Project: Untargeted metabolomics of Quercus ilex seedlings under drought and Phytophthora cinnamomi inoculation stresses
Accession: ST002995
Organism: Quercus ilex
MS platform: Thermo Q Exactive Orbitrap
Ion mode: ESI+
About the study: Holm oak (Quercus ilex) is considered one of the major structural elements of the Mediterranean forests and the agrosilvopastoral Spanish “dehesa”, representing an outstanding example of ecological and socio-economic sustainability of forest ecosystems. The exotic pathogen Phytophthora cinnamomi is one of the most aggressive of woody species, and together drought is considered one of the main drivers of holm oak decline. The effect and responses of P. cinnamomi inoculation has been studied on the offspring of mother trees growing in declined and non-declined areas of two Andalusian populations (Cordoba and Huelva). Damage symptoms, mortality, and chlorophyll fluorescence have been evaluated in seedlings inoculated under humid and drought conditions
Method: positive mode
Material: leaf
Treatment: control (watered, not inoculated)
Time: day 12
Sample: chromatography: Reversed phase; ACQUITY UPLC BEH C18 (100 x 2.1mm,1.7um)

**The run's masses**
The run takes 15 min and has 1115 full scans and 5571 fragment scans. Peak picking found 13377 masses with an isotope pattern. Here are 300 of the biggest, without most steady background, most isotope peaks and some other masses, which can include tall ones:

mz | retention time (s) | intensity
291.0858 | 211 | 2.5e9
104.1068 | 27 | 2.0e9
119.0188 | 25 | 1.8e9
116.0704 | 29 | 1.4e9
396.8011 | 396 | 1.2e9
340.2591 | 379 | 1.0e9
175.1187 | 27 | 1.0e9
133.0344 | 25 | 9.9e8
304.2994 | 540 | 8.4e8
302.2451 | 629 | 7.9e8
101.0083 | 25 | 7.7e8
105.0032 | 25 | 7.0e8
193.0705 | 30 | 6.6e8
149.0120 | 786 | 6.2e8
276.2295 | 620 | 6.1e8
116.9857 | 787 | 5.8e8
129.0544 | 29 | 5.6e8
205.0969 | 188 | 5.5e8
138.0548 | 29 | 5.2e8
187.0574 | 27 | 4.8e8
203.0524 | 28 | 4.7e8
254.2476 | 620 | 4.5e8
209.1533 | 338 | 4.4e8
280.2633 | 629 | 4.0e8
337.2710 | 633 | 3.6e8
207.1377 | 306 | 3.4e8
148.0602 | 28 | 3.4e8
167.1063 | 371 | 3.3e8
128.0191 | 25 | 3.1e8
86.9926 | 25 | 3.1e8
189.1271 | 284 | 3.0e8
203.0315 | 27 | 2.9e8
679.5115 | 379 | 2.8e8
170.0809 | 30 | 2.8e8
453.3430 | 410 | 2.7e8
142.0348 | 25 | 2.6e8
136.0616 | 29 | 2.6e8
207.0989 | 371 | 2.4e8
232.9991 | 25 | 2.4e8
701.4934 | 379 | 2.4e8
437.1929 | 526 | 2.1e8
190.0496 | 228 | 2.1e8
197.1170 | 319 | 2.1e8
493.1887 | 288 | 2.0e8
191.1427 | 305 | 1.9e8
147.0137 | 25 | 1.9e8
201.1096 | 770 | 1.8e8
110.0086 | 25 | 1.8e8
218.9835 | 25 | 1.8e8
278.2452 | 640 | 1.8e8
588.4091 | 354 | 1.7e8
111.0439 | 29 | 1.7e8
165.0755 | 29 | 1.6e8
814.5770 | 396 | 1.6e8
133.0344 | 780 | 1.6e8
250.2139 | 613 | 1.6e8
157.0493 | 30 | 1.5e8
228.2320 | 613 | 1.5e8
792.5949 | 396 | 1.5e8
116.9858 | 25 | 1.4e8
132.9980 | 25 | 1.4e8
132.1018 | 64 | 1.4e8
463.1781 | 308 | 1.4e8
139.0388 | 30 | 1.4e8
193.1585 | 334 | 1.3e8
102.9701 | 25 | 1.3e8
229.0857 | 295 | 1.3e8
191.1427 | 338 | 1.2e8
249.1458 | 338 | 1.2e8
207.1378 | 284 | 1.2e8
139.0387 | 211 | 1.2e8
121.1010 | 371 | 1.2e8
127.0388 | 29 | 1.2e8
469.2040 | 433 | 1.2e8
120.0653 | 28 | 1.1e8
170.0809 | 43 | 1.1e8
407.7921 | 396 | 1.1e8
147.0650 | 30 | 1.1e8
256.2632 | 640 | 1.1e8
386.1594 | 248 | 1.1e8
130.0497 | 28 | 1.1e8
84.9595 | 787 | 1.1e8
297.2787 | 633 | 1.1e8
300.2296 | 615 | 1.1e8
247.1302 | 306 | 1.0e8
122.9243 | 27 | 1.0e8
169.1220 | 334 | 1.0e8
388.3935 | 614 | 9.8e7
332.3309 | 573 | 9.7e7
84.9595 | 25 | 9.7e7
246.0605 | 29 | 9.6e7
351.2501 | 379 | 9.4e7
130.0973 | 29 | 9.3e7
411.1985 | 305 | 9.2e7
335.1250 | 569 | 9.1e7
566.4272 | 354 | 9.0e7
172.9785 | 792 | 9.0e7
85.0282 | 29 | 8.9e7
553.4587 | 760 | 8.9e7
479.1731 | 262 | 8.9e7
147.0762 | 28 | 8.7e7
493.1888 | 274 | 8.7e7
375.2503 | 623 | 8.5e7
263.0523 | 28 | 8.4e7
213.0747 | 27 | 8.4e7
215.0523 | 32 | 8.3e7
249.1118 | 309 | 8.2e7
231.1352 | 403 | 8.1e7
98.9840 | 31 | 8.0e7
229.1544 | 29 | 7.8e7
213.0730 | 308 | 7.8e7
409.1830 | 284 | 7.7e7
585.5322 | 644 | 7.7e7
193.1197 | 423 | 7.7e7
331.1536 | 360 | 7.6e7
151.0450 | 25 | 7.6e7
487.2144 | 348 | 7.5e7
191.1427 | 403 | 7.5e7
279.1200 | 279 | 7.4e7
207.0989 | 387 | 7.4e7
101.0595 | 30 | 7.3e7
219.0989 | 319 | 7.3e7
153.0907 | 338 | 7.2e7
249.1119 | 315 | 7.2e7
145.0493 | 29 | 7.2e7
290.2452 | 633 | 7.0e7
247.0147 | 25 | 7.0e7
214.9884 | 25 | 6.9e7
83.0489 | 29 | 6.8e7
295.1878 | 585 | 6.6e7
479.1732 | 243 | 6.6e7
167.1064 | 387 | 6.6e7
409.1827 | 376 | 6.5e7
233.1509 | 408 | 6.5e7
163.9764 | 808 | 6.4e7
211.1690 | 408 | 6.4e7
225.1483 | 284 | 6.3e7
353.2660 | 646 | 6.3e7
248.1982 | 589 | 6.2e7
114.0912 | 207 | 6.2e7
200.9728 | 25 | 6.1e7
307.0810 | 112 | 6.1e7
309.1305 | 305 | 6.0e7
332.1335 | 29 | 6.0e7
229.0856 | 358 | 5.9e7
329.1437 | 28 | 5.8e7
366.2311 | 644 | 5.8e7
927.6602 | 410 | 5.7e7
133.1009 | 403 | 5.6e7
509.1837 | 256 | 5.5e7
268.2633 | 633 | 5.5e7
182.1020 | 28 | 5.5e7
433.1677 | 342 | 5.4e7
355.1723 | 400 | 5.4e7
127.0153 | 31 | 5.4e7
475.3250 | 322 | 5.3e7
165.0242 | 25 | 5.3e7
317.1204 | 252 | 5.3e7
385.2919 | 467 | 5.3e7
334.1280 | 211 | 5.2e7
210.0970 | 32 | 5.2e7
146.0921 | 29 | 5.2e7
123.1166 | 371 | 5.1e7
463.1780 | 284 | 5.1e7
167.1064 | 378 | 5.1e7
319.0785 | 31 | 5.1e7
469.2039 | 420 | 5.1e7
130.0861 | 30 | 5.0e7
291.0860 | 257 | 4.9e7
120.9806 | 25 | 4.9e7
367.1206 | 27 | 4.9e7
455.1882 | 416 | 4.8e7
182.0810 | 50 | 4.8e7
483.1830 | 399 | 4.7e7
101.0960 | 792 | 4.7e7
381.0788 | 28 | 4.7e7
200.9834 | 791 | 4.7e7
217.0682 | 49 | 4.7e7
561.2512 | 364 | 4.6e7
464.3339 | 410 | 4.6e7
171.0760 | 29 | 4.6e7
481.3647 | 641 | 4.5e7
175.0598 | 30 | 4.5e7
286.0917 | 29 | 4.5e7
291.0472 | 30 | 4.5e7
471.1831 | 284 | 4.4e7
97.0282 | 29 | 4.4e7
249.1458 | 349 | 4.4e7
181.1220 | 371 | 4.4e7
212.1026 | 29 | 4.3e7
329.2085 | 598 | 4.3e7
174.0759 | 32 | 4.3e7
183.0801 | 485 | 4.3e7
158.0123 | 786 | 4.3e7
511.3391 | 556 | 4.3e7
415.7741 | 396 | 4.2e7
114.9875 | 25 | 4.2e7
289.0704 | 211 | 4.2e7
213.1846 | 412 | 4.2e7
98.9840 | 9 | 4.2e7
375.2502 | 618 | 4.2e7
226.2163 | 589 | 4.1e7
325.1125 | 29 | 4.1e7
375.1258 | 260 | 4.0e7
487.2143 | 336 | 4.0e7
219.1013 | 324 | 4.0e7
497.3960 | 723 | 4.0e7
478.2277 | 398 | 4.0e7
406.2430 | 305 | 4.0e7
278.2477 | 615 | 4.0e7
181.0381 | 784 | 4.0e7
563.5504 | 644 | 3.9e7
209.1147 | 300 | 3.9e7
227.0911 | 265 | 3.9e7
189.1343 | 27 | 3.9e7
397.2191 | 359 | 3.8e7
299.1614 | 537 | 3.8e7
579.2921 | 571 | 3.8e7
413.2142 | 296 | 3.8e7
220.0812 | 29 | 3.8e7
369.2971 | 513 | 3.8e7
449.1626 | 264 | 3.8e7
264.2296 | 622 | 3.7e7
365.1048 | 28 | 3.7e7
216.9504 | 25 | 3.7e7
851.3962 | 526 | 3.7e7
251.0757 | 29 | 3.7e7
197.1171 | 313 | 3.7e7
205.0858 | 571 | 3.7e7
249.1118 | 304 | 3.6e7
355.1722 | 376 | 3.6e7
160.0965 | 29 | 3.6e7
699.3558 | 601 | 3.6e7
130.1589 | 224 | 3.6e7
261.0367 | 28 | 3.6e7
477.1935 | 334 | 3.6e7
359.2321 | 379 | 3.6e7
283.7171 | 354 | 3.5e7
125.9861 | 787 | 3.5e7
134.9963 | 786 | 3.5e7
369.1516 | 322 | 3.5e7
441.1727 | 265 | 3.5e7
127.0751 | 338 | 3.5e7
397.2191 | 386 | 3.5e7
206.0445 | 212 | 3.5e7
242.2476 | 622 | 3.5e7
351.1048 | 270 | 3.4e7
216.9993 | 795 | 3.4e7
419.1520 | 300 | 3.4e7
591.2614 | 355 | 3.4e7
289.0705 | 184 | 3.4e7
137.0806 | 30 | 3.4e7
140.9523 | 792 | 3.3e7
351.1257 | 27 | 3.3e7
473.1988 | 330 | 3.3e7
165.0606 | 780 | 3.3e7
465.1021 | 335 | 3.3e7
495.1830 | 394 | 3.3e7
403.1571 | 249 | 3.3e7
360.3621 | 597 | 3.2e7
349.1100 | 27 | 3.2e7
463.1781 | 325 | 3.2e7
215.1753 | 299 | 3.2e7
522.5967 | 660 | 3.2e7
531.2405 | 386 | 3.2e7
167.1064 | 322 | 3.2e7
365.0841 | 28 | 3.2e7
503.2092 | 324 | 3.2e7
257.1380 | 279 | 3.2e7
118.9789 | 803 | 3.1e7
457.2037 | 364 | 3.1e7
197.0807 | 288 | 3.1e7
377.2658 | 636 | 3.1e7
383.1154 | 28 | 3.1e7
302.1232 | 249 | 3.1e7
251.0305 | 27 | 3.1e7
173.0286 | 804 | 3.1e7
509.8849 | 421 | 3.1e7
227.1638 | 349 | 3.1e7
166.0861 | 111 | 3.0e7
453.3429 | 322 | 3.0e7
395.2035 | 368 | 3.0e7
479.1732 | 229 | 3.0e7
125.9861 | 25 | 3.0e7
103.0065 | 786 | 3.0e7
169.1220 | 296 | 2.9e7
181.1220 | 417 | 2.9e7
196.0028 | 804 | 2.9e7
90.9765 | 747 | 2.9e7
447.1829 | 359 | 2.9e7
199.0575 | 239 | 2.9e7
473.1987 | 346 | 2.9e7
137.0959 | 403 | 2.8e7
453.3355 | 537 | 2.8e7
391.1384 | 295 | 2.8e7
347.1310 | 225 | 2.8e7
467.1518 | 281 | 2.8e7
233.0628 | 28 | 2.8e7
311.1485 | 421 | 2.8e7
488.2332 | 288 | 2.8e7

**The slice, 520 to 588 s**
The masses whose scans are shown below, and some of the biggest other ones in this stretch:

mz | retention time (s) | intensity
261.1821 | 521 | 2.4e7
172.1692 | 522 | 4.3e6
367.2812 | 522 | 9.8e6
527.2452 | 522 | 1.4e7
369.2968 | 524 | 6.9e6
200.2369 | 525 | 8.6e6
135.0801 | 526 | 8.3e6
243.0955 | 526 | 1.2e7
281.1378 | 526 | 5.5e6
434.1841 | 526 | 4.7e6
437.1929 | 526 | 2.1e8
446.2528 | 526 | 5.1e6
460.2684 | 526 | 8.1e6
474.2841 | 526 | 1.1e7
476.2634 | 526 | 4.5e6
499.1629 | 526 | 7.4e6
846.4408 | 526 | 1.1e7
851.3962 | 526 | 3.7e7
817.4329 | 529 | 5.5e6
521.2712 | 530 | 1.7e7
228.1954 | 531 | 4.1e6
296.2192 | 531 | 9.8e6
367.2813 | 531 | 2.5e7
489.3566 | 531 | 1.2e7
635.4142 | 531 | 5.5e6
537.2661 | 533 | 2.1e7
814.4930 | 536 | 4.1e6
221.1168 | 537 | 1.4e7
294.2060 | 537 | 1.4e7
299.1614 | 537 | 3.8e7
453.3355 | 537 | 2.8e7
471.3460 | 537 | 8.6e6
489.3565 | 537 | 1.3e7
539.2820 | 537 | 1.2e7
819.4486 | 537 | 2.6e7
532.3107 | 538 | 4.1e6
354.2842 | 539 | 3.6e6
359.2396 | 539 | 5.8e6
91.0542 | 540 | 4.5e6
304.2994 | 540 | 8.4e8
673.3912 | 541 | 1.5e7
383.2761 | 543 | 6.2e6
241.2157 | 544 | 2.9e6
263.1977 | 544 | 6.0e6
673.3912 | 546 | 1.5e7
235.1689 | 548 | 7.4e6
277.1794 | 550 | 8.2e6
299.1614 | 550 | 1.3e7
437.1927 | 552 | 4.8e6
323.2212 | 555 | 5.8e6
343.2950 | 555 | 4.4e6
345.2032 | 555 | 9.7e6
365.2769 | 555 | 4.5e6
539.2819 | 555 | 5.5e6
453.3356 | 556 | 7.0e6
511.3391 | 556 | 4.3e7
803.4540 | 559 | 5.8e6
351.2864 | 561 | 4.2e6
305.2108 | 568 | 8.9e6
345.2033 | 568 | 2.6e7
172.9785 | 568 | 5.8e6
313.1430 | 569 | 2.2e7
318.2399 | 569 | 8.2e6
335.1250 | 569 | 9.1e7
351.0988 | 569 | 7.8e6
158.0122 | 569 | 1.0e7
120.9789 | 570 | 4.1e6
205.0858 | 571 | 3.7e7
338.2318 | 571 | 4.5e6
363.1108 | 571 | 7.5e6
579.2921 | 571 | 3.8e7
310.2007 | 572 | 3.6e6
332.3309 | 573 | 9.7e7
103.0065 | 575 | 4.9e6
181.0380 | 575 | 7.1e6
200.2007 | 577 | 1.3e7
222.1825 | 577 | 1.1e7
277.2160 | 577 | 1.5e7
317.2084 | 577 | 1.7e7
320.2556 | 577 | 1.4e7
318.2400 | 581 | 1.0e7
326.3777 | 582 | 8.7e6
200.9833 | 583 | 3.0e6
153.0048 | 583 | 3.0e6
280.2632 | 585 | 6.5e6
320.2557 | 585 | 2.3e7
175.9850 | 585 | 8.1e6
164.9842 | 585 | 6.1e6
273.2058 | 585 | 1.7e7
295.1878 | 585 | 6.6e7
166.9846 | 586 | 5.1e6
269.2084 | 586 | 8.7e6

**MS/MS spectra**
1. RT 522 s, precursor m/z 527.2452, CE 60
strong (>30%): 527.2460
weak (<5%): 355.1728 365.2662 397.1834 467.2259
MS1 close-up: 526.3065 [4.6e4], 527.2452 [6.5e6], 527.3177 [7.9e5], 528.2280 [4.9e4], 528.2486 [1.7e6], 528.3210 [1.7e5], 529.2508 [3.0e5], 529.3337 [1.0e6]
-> Likely formula C24H40O11 ([M+Na]+, ion C24H40NaO11+). Estimated probability 0.95.
Peak assignments:
  527.2460 = C24H40NaO11+ (precursor)
  467.2259 = C22H36NaO9+ loss of C2H4O2
  397.1834 = C18H30NaO8+ loss of C6H10O3
  365.2662 = C20H38NaO4+ loss of C4H2O7
  355.1728 = C16H28NaO7+ loss of C8H12O4

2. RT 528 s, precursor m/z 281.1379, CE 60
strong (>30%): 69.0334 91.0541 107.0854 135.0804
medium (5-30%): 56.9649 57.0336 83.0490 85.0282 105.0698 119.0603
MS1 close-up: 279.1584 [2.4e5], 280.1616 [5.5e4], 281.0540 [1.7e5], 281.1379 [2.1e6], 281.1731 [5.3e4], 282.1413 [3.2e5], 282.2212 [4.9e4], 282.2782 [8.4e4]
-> Composition C15H21O5+; not identified further. Estimated probability 1.00.
Chance of each structure for C15H22O6 [M+H-H2O]+:
  Cc1ccc(C2OC(CO)C(O)C(C(O)CO)O2)cc1C: 0.27
  Cc1ccc(C2OCC(O)C(C(O)C(O)CO)O2)cc1C: 0.09
  Cc1ccc(C2OCC(O)C(C(O)C(O)CO)O2)c(C)c1: 0.07
  something else: 0.57
Peak assignments:
  135.0804 = C9H11O+ loss of C6H10O4
  107.0854 = C8H11+ loss of C7H10O5
  105.0698 = C8H9+ loss of C7H12O5
  91.0541 = C7H7+ loss of C8H14O5
  85.0282 = C4H5O2+ loss of C11H16O3
  83.0490 = C5H7O+ loss of C10H14O4
  69.0334 = C4H5O+
  57.0336 = C3H5O+

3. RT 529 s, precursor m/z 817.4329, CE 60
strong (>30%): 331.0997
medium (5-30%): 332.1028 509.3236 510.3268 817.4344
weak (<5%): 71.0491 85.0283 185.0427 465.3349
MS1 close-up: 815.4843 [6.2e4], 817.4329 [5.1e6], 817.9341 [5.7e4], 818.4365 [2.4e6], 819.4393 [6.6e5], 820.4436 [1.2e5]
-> Likely formula C42H66O14 ([M+Na]+, ion C42H66NaO14+). Estimated probability 0.99. Likely class: Prenol lipids.
Peak assignments:
  817.4344 = C42H66NaO14+ (precursor)
  509.3236 = C30H46NaO5+
  331.0997 = C12H20NaO9+
  85.0283 = C4H5O2+

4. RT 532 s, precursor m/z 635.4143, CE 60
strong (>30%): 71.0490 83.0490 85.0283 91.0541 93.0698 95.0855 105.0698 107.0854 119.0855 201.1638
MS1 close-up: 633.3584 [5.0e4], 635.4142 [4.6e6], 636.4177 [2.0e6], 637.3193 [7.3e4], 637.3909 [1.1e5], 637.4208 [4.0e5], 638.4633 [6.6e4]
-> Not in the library, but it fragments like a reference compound (C=C(C)C(O)CCC(C)(O)C1(O)CCC2(C)C1C(OC(C)=O)CC1C3(C)CCC(OC(=O)CC(=O)O)C(C)(C)C3CCC12C) offset by +14.0157 = +CH2. That gives C36H58O9 ([M+H]+). Most simply one more CH2 (methylated form or homolog), position undetermined. The scaffold is a hypothesis.
Peak assignments:
  201.1638 = C15H21+
  119.0855 = C9H11+
  107.0854 = C8H11+
  105.0698 = C8H9+
  95.0855 = C7H11+
  93.0698 = C7H9+
  91.0541 = C7H7+
  83.0490 = C5H7O+

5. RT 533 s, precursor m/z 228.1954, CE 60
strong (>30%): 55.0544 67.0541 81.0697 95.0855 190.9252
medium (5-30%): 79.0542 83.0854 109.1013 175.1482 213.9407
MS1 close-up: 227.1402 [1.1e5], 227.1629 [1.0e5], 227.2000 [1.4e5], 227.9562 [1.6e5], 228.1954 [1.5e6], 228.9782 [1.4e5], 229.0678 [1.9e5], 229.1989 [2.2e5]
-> Composition C13H26NO2+; not identified further. Estimated probability 1.00.
Peak assignments:
  175.1482 = C13H19+ loss of 2 H2O + NH3
  109.1013 = C8H13+ loss of C5H13NO2
  95.0855 = C7H11+ loss of C6H15NO2
  83.0854 = C6H11+ loss of C7H15NO2
  81.0697 = C6H9+ loss of C7H17NO2
  79.0542 = C6H7+
  67.0541 = C5H7+ loss of C8H19NO2
  55.0544 = C4H7+ loss of C9H19NO2

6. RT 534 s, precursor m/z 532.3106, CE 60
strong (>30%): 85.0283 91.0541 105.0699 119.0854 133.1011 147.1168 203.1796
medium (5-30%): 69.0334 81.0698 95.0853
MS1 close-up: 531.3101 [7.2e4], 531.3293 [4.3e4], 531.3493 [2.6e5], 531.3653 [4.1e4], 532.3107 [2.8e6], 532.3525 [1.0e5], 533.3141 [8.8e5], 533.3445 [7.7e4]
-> Likely formula C26H42O10 ([M+NH4]+, ion C26H46NO10+). Estimated probability 0.93. Likely class: Prenol lipids.
Peak assignments:
  203.1796 = C15H23+
  147.1168 = C11H15+
  133.1011 = C10H13+
  119.0854 = C9H11+
  105.0699 = C8H9+
  95.0853 = C7H11+
  91.0541 = C7H7+
  85.0283 = C4H5O2+
  81.0698 = C6H9+
  69.0334 = C4H5O+

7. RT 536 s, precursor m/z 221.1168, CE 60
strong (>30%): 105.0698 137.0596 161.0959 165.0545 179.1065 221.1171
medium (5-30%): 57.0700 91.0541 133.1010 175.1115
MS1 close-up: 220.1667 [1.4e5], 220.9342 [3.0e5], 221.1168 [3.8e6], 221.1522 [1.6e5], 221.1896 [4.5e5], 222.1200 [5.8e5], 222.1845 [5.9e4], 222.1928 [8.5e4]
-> Composition C13H17O3+; not identified further. Estimated probability 1.00.
Peak assignments:
  221.1171 = C13H17O3+ (precursor)
  179.1065 = C11H15O2+ loss of C2H2O
  175.1115 = C12H15O+ loss of CH2O2
  165.0545 = C9H9O3+ loss of C4H8
  161.0959 = C11H13O+ loss of C2H4O2
  137.0596 = C8H9O2+ loss of C5H8O
  133.1010 = C10H13+ loss of C3H4O3
  105.0698 = C8H9+ loss of C5H8O3
  91.0541 = C7H7+ loss of C6H10O3
  57.0700 = C4H9+ loss of C9H8O3

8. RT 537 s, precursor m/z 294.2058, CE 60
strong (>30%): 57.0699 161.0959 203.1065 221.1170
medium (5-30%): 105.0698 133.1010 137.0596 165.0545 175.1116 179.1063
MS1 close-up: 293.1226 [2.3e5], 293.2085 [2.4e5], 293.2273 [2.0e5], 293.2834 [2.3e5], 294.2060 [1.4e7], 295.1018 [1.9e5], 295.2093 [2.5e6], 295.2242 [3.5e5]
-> Composition C17H28NO3+; not identified further. Estimated probability 1.00.
Peak assignments:
  221.1170 = C13H17O3+ loss of C4H11N
  179.1063 = C11H15O2+ loss of C6H13NO
  175.1116 = C12H15O+ loss of C5H13NO2
  165.0545 = C9H9O3+ loss of C8H19N
  161.0959 = C11H13O+ loss of C6H15NO2
  137.0596 = C8H9O2+ loss of C9H19NO
  133.1010 = C10H13+ loss of C7H15NO3
  105.0698 = C8H9+ loss of C9H19NO3
  57.0699 = C4H9+

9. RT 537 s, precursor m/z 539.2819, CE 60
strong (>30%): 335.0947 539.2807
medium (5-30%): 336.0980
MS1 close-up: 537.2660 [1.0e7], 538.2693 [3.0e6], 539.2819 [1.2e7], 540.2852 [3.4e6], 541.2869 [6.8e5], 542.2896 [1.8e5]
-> Composition C26H44NaO10+; not identified further. Estimated probability 0.98. Likely class: Prenol lipids.
Peak assignments:
  539.2807 = C26H44NaO10+ (precursor)
  335.0947 = C11H20NaO10+

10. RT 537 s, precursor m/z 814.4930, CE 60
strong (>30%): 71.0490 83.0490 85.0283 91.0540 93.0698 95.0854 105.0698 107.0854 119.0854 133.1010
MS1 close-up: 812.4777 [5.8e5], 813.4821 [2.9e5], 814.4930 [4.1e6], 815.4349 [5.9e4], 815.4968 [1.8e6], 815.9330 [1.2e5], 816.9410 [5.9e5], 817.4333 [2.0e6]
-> Likely formula C42H68O14 ([M+NH4]+, ion C42H72NO14+). Estimated probability 0.99. Likely class: Prenol lipids.
Peak assignments:
  133.1010 = C10H13+
  119.0854 = C9H11+
  107.0854 = C8H11+
  105.0698 = C8H9+
  95.0854 = C7H11+
  93.0698 = C7H9+
  91.0540 = C7H7+
  85.0283 = C4H5O2+
  83.0490 = C5H7O+
  71.0490 = C4H7O+

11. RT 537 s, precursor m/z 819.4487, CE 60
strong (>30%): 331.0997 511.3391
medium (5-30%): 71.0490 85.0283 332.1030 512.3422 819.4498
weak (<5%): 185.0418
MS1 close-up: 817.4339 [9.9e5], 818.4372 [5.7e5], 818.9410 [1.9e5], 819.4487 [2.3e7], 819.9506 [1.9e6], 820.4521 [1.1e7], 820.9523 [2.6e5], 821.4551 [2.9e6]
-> Comes out with scan 10, and together they fit one molecule, C42H68O14, as [M+NH4]+ there and [M+Na]+ here. The ion is then C42H68NaO14+.
Peak assignments:
  819.4498 = C42H68NaO14+ (precursor)
  511.3391 = C30H48NaO5+
  331.0997 = C12H20NaO9+
  85.0283 = C4H5O2+
  71.0490 = C4H7O+

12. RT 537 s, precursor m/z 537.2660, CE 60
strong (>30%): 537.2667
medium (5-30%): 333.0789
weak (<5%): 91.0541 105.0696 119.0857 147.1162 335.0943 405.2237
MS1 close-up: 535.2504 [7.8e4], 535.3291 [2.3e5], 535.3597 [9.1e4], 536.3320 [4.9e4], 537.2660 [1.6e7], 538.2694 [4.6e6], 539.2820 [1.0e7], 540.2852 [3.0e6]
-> Likely formula C26H42O10 ([M+Na]+, ion C26H42NaO10+). Estimated probability 0.95. Likely class: Prenol lipids.
Peak assignments:
  537.2667 = C26H42NaO10+ (precursor)
  405.2237 = C21H34NaO6+ loss of C5H8O4
  335.0943 = C11H20NaO10+
  333.0789 = C11H18NaO10+
  147.1162 = C11H15+
  119.0857 = C9H11+
  105.0696 = C8H9+
  91.0541 = C7H7+

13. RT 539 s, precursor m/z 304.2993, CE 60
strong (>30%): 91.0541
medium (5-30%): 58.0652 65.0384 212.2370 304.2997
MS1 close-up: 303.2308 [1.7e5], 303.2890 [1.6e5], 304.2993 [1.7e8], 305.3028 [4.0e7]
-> [M]+ of C21H38N: Benzododecinium, CCCCCCCCCCCC[N+](C)(C)Cc1ccccc1, or an isomer much like it. Estimated probability 0.97. Likely class: Benzene and substituted derivatives.
Peak assignments:
  304.2997 = C21H38N+ (precursor)
  212.2370 = C14H30N+ loss of C7H8
  91.0541 = C7H7+
  65.0384 = C5H5+
  58.0652 = C3H8N+

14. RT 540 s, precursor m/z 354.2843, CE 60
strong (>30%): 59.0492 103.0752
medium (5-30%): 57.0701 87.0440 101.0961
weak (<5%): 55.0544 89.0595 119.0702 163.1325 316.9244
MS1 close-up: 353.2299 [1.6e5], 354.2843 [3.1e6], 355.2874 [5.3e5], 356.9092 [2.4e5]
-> Likely formula C17H36O6 ([M+NH4]+, ion C17H40NO6+). Estimated probability 0.95. Likely class: Organooxygen compounds.
Chance of each structure for C17H36O6 [M+NH4]+:
  CCCCOCCOCCOCOCCOCCOCCCC: 0.42
  something else: 0.58
Peak assignments:
  103.0752 = C5H11O2+
  101.0961 = C6H13O+
  87.0440 = C4H7O2+
  59.0492 = C3H7O+
  57.0701 = C4H9+
  55.0544 = C4H7+

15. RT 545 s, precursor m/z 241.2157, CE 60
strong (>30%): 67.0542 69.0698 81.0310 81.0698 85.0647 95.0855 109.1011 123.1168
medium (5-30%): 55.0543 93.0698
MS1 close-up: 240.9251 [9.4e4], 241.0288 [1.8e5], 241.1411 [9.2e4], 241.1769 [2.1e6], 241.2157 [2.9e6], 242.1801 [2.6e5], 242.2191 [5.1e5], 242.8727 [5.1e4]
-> Composition C15H29O2+; not identified further. Estimated probability 0.99.
Peak assignments:
  123.1168 = C9H15+ loss of C6H14O2
  109.1011 = C8H13+ loss of C7H16O2
  95.0855 = C7H11+ loss of C8H18O2
  93.0698 = C7H9+
  85.0647 = C5H9O+ loss of C10H20O
  81.0698 = C6H9+ loss of C9H20O2
  69.0698 = C5H9+ loss of C10H20O2
  67.0542 = C5H7+ loss of C10H22O2
  55.0543 = C4H7+ loss of C11H22O2

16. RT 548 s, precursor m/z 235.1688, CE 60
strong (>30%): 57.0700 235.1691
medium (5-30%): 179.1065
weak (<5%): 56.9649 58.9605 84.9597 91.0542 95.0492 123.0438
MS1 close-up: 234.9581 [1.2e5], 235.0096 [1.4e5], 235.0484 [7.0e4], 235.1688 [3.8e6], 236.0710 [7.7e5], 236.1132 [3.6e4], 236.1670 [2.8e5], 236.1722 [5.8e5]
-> Composition C15H23O2+; not identified further. Estimated probability 1.00.
Peak assignments:
  235.1691 = C15H23O2+ (precursor)
  179.1065 = C11H15O2+ loss of C4H8
  123.0438 = C7H7O2+ loss of C8H16
  95.0492 = C6H7O+ loss of C9H16O
  57.0700 = C4H9+ loss of C11H14O2

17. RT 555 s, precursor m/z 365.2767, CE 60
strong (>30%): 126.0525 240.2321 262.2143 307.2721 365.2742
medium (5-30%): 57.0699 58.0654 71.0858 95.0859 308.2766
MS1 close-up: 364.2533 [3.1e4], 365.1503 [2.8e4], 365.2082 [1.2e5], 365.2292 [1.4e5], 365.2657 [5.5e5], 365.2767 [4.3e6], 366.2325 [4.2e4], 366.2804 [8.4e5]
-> [M+Na]+ of C19H38N2O3: Lauramidopropyl betaine, CCCCCCCCCCCC(=O)NCCC[N+](C)(C)CC(=O)[O-], or an isomer much like it. Estimated probability 0.91. Likely class: Carboxylic acids and derivatives.
Peak assignments:
  365.2742 = C19H38N2NaO3+ (precursor)
  307.2721 = C17H36N2NaO+ loss of C2H2O2
  262.2143 = C15H29NNaO+ loss of C4H9NO2
  240.2321 = C15H30NO+ loss of C4H8NNaO2
  126.0525 = C4H9NNaO2+
  95.0859 = C7H11+
  71.0858 = C5H11+
  58.0654 = C3H8N+
  57.0699 = C4H9+

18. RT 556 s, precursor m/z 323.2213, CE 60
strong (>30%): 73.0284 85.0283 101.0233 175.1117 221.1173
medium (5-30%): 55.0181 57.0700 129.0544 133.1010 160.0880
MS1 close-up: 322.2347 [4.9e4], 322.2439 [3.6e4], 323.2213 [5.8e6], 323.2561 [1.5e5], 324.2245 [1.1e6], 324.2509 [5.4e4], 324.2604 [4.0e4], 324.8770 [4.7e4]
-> Likely formula C19H30O4 ([M+H]+, ion C19H31O4+). Estimated probability 0.88.
Peak assignments:
  221.1173 = C13H17O3+ loss of C6H14O
  175.1117 = C12H15O+ loss of C7H16O3
  160.0880 = C11H12O+•
  133.1010 = C10H13+ loss of C9H18O4
  129.0544 = C6H9O3+ loss of C13H22O
  101.0233 = C4H5O3+
  85.0283 = C4H5O2+
  73.0284 = C3H5O2+
  57.0700 = C4H9+
  55.0181 = C3H3O+

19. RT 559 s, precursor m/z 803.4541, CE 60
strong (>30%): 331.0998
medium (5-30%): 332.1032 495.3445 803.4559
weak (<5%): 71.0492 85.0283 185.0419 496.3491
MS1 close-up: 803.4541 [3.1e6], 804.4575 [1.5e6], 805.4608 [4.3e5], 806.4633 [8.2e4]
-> Likely formula C42H68O13 ([M+Na]+, ion C42H68NaO13+). Estimated probability 0.99. Likely class: Prenol lipids.
Peak assignments:
  803.4559 = C42H68NaO13+ (precursor)
  495.3445 = C30H48NaO4+
  331.0998 = C12H20NaO9+

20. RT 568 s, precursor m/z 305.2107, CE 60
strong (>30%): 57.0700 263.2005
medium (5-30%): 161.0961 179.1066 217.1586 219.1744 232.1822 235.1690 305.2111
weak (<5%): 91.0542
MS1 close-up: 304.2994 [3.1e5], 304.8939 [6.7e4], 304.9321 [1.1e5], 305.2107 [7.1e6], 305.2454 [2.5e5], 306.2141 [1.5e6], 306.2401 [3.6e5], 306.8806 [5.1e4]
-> Composition C19H29O3+; not identified further. Estimated probability 0.99.
Peak assignments:
  305.2111 = C19H29O3+ (precursor)
  263.2005 = C17H27O2+ loss of C2H2O
  235.1690 = C15H23O2+ loss of C4H6O
  219.1744 = C15H23O+ loss of C4H6O2
  217.1586 = C15H21O+ loss of C4H8O2
  179.1066 = C11H15O2+ loss of C8H14O
  161.0961 = C11H13O+ loss of C8H16O2
  91.0542 = C7H7+
  57.0700 = C4H9+

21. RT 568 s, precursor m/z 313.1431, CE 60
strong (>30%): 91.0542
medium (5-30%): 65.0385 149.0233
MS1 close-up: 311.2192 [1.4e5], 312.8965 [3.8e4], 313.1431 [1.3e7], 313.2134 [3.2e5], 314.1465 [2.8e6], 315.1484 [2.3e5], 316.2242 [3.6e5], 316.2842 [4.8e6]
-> [M+H]+ of C19H20O4; probably Benzyl butyl phthalate, CCCCOC(=O)c1ccccc1C(=O)OCc1ccccc1 or a near isomer. Estimated probability 0.84. Likely class: Benzene and substituted derivatives.
Peak assignments:
  149.0233 = C8H5O3+ loss of C11H16O
  91.0542 = C7H7+
  65.0385 = C5H5+

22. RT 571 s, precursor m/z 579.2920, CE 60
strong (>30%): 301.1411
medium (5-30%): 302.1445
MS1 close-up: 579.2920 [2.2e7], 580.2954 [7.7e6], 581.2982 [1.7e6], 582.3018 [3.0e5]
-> Composition C32H44NaO8+; not identified further. Estimated probability 0.91.
Peak assignments:
  301.1411 = C16H22NaO4+

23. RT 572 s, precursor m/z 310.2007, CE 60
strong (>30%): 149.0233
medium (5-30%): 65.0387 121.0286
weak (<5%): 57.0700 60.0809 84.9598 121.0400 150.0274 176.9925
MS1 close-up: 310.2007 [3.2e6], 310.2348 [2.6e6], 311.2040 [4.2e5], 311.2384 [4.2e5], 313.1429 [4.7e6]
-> Composition C17H28NO4+; not identified further. Estimated probability 0.98. Likely class: Benzene and substituted derivatives.
Peak assignments:
  149.0233 = C8H5O3+
  121.0286 = C7H5O2+ loss of C10H23NO2
  65.0387 = C5H5+

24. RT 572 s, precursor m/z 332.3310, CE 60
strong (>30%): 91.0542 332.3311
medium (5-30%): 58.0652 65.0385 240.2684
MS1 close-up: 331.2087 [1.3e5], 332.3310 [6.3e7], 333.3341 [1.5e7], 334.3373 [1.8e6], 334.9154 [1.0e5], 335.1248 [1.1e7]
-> Composition C23H42N+; not identified further. Estimated probability 1.00. Likely class: Benzene and substituted derivatives.
Peak assignments:
  332.3311 = C23H42N+ (precursor)
  240.2684 = C16H34N+ loss of C7H8
  91.0542 = C7H7+
  65.0385 = C5H5+
  58.0652 = C3H8N+

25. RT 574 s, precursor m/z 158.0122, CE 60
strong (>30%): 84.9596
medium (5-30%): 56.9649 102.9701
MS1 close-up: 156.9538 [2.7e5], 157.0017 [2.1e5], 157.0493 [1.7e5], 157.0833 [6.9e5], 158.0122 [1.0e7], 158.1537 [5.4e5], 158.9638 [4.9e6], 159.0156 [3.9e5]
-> Reads as inorganic or metal-containing ion. Estimated probability 0.80.

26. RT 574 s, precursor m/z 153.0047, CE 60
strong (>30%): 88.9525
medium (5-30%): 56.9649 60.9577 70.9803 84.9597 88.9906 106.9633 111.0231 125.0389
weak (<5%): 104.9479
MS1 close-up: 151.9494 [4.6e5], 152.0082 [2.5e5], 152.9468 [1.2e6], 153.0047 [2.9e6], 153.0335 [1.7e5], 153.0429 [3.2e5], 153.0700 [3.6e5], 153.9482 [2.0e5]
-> Reads as inorganic or metal-containing ion. Estimated probability 0.80.

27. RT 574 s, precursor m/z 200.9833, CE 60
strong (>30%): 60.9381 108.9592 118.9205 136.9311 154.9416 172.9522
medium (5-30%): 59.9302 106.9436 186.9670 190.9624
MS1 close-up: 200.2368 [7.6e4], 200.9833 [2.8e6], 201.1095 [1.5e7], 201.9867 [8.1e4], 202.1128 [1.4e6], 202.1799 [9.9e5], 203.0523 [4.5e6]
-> Reads as inorganic or metal-containing ion. Estimated probability 0.80. The spectrum may be mixed.

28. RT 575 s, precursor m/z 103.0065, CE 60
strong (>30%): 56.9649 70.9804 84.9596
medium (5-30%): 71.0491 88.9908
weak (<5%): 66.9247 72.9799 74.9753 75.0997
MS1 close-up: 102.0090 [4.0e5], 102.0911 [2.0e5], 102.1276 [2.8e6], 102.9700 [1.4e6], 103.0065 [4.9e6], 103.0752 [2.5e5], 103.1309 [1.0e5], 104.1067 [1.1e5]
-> Reads as inorganic or metal-containing ion. Estimated probability 0.80.

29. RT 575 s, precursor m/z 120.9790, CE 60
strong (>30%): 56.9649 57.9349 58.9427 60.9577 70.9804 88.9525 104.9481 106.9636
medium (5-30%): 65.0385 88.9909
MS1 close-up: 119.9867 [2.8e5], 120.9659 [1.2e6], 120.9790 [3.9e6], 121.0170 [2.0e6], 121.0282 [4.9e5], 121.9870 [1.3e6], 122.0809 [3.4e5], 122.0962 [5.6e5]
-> Reads as inorganic or metal-containing ion. Estimated probability 0.80. The spectrum may be mixed.

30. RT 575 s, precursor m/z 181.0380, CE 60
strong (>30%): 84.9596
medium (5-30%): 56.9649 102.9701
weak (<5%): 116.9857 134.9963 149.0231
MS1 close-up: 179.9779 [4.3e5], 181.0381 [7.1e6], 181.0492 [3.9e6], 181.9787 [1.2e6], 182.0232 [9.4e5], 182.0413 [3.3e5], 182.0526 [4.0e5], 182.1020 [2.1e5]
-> Reads as inorganic or metal-containing ion. Estimated probability 0.80.

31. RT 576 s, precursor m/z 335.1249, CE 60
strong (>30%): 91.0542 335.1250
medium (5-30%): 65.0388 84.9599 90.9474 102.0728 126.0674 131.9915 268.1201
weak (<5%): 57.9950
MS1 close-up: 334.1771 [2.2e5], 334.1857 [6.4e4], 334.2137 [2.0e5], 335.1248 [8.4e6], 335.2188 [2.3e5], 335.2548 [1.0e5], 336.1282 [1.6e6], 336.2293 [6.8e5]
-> Elutes with scan 21, and the two masses fit one molecule, C19H20O4, as [M+H]+ there and [M+Na]+ here. [M+Na]+ of C19H20O4; probably Benzyl butyl phthalate, CCCCOC(=O)c1ccccc1C(=O)OCc1ccccc1 or a near isomer. Estimated probability 0.82.
Peak assignments:
  335.1250 = C19H20NaO4+ (precursor)
  91.0542 = C7H7+
  65.0388 = C5H5+

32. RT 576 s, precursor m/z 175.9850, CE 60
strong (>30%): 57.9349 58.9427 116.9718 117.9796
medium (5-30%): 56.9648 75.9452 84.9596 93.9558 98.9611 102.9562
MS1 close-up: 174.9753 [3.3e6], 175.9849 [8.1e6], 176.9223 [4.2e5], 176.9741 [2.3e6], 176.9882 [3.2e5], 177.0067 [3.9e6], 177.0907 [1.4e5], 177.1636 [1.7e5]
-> Reads as inorganic or metal-containing ion. Estimated probability 0.80.

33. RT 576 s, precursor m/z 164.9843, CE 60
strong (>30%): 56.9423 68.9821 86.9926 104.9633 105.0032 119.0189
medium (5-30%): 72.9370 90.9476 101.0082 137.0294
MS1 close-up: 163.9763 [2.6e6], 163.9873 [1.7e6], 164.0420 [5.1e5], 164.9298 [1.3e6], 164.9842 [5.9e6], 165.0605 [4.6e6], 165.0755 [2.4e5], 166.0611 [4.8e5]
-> Reads as inorganic or metal-containing ion. Estimated probability 0.80. The spectrum may be mixed.

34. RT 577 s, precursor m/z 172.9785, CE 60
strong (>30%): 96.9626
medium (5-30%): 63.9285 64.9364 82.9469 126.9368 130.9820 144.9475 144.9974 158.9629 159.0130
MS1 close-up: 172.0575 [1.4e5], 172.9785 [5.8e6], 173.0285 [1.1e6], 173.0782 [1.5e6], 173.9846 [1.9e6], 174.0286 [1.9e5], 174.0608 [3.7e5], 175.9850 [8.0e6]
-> Reads as inorganic or metal-containing ion. Estimated probability 0.80.

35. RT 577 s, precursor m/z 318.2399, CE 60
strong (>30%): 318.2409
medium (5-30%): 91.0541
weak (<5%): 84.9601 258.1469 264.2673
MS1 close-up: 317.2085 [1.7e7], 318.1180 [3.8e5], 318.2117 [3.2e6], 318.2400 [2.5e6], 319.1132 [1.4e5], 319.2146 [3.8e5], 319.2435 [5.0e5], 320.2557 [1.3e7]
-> A weak lead: FA 18:2;O amide, C18H33NO2, [M+Na]+. Another ion of the same compound would help confirm this. Estimated probability 0.55. The spectrum may be mixed.
Peak assignments:
  318.2409 = C18H33NNaO2+ (precursor)
  91.0541 = C7H7+

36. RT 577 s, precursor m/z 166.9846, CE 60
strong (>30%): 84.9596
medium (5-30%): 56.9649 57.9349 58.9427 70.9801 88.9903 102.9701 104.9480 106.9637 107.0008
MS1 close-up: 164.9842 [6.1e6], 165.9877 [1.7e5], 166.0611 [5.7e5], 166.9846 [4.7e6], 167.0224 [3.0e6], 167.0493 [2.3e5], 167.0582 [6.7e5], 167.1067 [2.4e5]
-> Reads as inorganic or metal-containing ion. Estimated probability 0.80.

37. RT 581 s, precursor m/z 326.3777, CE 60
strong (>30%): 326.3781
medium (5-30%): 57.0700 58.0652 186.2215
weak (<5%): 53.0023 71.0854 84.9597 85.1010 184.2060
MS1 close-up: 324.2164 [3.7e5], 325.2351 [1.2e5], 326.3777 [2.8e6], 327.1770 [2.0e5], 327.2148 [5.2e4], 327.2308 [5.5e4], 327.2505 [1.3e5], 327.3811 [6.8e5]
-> Composition C22H48N+; not identified further. Estimated probability 1.00. Likely class: Organonitrogen compounds.
Peak assignments:
  326.3781 = C22H48N+ (precursor)
  186.2215 = C12H28N+ loss of C10H20
  184.2060 = C12H26N+ loss of C10H22
  85.1010 = C6H13+
  71.0854 = C5H11+
  58.0652 = C3H8N+
  57.0700 = C4H9+

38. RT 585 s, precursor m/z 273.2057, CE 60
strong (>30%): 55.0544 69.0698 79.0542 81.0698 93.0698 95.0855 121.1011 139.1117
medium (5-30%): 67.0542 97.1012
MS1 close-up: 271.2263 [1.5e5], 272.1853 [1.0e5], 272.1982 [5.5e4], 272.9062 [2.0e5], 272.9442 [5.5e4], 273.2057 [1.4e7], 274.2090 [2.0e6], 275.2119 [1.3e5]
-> Likely formula C15H28O4 ([M+H]+, ion C15H29O4+). Estimated probability 0.99. Likely class: Fatty Acyls.
Chance of each structure for C15H28O4 [M+H]+:
  10-O-butyl 1-O-methyl decanedioate, CCCCOC(=O)CCCCCCCCC(=O)OC: 0.48
  something else: 0.52
Peak assignments:
  139.1117 = C9H15O+ loss of C6H14O3
  121.1011 = C9H13+
  97.1012 = C7H13+ loss of C8H16O4
  95.0855 = C7H11+ loss of C8H18O4
  93.0698 = C7H9+
  81.0698 = C6H9+ loss of C9H20O4
  79.0542 = C6H7+
  69.0698 = C5H9+
  67.0542 = C5H7+
  55.0544 = C4H7+

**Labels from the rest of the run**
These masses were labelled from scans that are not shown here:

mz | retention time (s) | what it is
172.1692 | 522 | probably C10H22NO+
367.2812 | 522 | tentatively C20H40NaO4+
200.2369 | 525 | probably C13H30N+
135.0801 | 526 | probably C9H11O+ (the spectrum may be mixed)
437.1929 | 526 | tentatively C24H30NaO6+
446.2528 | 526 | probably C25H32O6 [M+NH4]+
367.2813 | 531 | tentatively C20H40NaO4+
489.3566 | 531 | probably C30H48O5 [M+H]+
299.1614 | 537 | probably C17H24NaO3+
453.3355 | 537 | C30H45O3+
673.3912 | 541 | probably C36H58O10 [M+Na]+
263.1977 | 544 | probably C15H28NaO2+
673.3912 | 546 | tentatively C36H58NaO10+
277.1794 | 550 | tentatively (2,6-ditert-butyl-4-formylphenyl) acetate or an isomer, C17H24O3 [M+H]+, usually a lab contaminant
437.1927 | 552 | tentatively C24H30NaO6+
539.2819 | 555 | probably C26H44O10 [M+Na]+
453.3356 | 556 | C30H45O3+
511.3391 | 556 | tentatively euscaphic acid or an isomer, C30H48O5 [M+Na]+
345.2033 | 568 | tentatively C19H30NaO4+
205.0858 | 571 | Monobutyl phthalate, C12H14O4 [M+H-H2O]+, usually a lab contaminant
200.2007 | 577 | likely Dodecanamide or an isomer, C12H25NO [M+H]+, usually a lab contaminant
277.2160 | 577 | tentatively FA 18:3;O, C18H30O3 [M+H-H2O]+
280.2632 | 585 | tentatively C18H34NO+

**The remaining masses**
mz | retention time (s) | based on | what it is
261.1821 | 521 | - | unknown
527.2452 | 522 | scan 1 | probably C24H40O11 [M+Na]+
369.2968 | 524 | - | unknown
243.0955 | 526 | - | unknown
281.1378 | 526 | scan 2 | C15H21O5+
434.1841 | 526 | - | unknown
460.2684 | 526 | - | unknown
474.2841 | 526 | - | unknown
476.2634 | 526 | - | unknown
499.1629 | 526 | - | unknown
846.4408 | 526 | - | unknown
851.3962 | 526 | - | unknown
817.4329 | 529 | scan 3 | probably C42H66O14 [M+Na]+
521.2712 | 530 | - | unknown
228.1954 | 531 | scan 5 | C13H26NO2+
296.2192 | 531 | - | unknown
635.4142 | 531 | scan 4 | probably C36H58O9 [M+H]+
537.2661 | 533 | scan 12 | probably C26H42O10 [M+Na]+
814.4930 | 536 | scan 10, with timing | probably [M+NH4]+ of the molecule that gives 819.4486 (C42H68O14)
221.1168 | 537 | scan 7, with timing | C13H17O3+, probably an in-source fragment of the molecule that gives 294.2060 (C17H28NO3+)
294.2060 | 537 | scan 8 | C17H28NO3+
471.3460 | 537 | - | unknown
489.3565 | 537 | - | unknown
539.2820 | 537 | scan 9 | C26H44NaO10+
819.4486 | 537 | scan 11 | probably C42H68O14 [M+Na]+
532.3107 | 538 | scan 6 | probably C26H42O10 [M+NH4]+
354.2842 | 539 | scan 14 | probably C17H36O6 [M+NH4]+
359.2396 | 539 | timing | probably [M+Na]+ of the molecule that gives 354.2842 (C17H36O6)
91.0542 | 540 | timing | probably an in-source fragment of the molecule that gives 304.2994 (Benzododecinium or an isomer), usually a lab contaminant
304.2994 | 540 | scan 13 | Benzododecinium or an isomer, C21H38N [M]+, usually a lab contaminant
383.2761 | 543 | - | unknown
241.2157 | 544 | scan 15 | C15H29O2+
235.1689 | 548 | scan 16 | C15H23O2+
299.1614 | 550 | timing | probably [M+Na]+ of the molecule that gives 277.1794 (tentatively (2,6-ditert-butyl-4-formylphenyl) acetate or an isomer), usually a lab contaminant
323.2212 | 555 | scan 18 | probably C19H30O4 [M+H]+
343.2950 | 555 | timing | probably [M+H]+ of the molecule that gives 365.2769 (Lauramidopropyl betaine or an isomer), usually a lab contaminant
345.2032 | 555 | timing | probably [M+Na]+ of the molecule that gives 323.2212 (C19H30O4)
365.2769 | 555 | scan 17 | Lauramidopropyl betaine or an isomer, C19H38N2O3 [M+Na]+, usually a lab contaminant
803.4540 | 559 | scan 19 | probably C42H68O13 [M+Na]+
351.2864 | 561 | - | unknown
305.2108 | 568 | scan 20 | C19H29O3+
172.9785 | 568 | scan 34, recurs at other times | probably an inorganic or metal-containing ion (perhaps background, or a peak's tail)
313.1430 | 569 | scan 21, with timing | probably [M+H]+ of the molecule that gives 335.1250 (likely Benzyl butyl phthalate or an isomer), usually a lab contaminant
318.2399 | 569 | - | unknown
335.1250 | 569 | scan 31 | likely Benzyl butyl phthalate or an isomer, C19H20O4 [M+Na]+, usually a lab contaminant
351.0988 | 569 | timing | probably [M+K]+ of the molecule that gives 335.1250 (likely Benzyl butyl phthalate or an isomer), usually a lab contaminant
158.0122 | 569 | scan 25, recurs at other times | probably an inorganic or metal-containing ion (perhaps background, or a peak's tail)
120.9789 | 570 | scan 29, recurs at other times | probably an inorganic or metal-containing ion (perhaps background, or a peak's tail)
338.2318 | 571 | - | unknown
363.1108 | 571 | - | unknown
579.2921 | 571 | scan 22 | C32H44NaO8+
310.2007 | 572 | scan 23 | C17H28NO4+
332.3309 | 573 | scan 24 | C23H42N+
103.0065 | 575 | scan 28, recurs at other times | probably an inorganic or metal-containing ion (perhaps background, or a peak's tail)
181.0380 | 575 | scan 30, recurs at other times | probably an inorganic or metal-containing ion (perhaps background, or a peak's tail)
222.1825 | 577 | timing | probably [M+Na]+ of the molecule that gives 200.2007 (likely Dodecanamide or an isomer), usually a lab contaminant
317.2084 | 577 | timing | probably [M+Na]+ of the molecule that gives 277.2160 (tentatively FA 18:3;O)
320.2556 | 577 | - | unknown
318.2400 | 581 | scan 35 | tentatively FA 18:2;O amide, C18H33NO2 [M+Na]+ (the spectrum may be mixed)
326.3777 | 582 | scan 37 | C22H48N+
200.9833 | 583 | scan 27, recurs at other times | probably an inorganic or metal-containing ion (perhaps background, or a peak's tail)
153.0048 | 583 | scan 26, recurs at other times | probably an inorganic or metal-containing ion (perhaps background, or a peak's tail)
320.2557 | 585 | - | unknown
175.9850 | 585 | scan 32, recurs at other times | probably an inorganic or metal-containing ion (perhaps background, or a peak's tail)
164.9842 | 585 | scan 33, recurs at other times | probably an inorganic or metal-containing ion (perhaps background, or a peak's tail)
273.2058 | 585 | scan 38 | probably C15H28O4 [M+H]+
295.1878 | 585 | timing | probably [M+Na]+ of the molecule that gives 273.2058 (C15H28O4)
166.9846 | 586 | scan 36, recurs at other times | probably an inorganic or metal-containing ion (perhaps background, or a peak's tail)
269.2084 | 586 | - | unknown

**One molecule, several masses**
- At 537 s, 2 masses probably come from one molecule, C42H68O14: 819.4486 [M+Na]+ and 814.4930 [M+NH4]+.
- At 539 s, 2 masses probably come from one molecule, C17H36O6: 354.2842 [M+NH4]+ and 359.2396 [M+Na]+.
- At 540 s, 2 masses probably come from one molecule, Benzododecinium or an isomer (C21H38N), usually a lab contaminant: 304.2994 [M]+ and 91.0542 fragment.
- At 550 s, 2 masses probably come from one molecule, tentatively (2,6-ditert-butyl-4-formylphenyl) acetate or an isomer (C17H24O3), usually a lab contaminant: 277.1794 [M+H]+ and 299.1614 [M+Na]+.
- At 555 s, 2 masses probably come from one molecule, Lauramidopropyl betaine or an isomer (C19H38N2O3), usually a lab contaminant: 365.2769 [M+Na]+ and 343.2950 [M+H]+.
- At 555 s, 2 masses probably come from one molecule, C19H30O4: 323.2212 [M+H]+ and 345.2032 [M+Na]+.
- At 569 s, 3 masses probably come from one molecule, likely Benzyl butyl phthalate or an isomer (C19H20O4), usually a lab contaminant: 335.1250 [M+Na]+, 313.1430 [M+H]+ and 351.0988 [M+K]+.
- At 577 s, 2 masses probably come from one molecule, likely Dodecanamide or an isomer (C12H25NO), usually a lab contaminant: 200.2007 [M+H]+ and 222.1825 [M+Na]+.
- At 577 s, 2 masses probably come from one molecule, tentatively FA 18:3;O (C18H30O3): 277.2160 [M+H-H2O]+ and 317.2084 [M+Na]+.
- At 585 s, 2 masses probably come from one molecule, C15H28O4: 273.2058 [M+H]+ and 295.1878 [M+Na]+.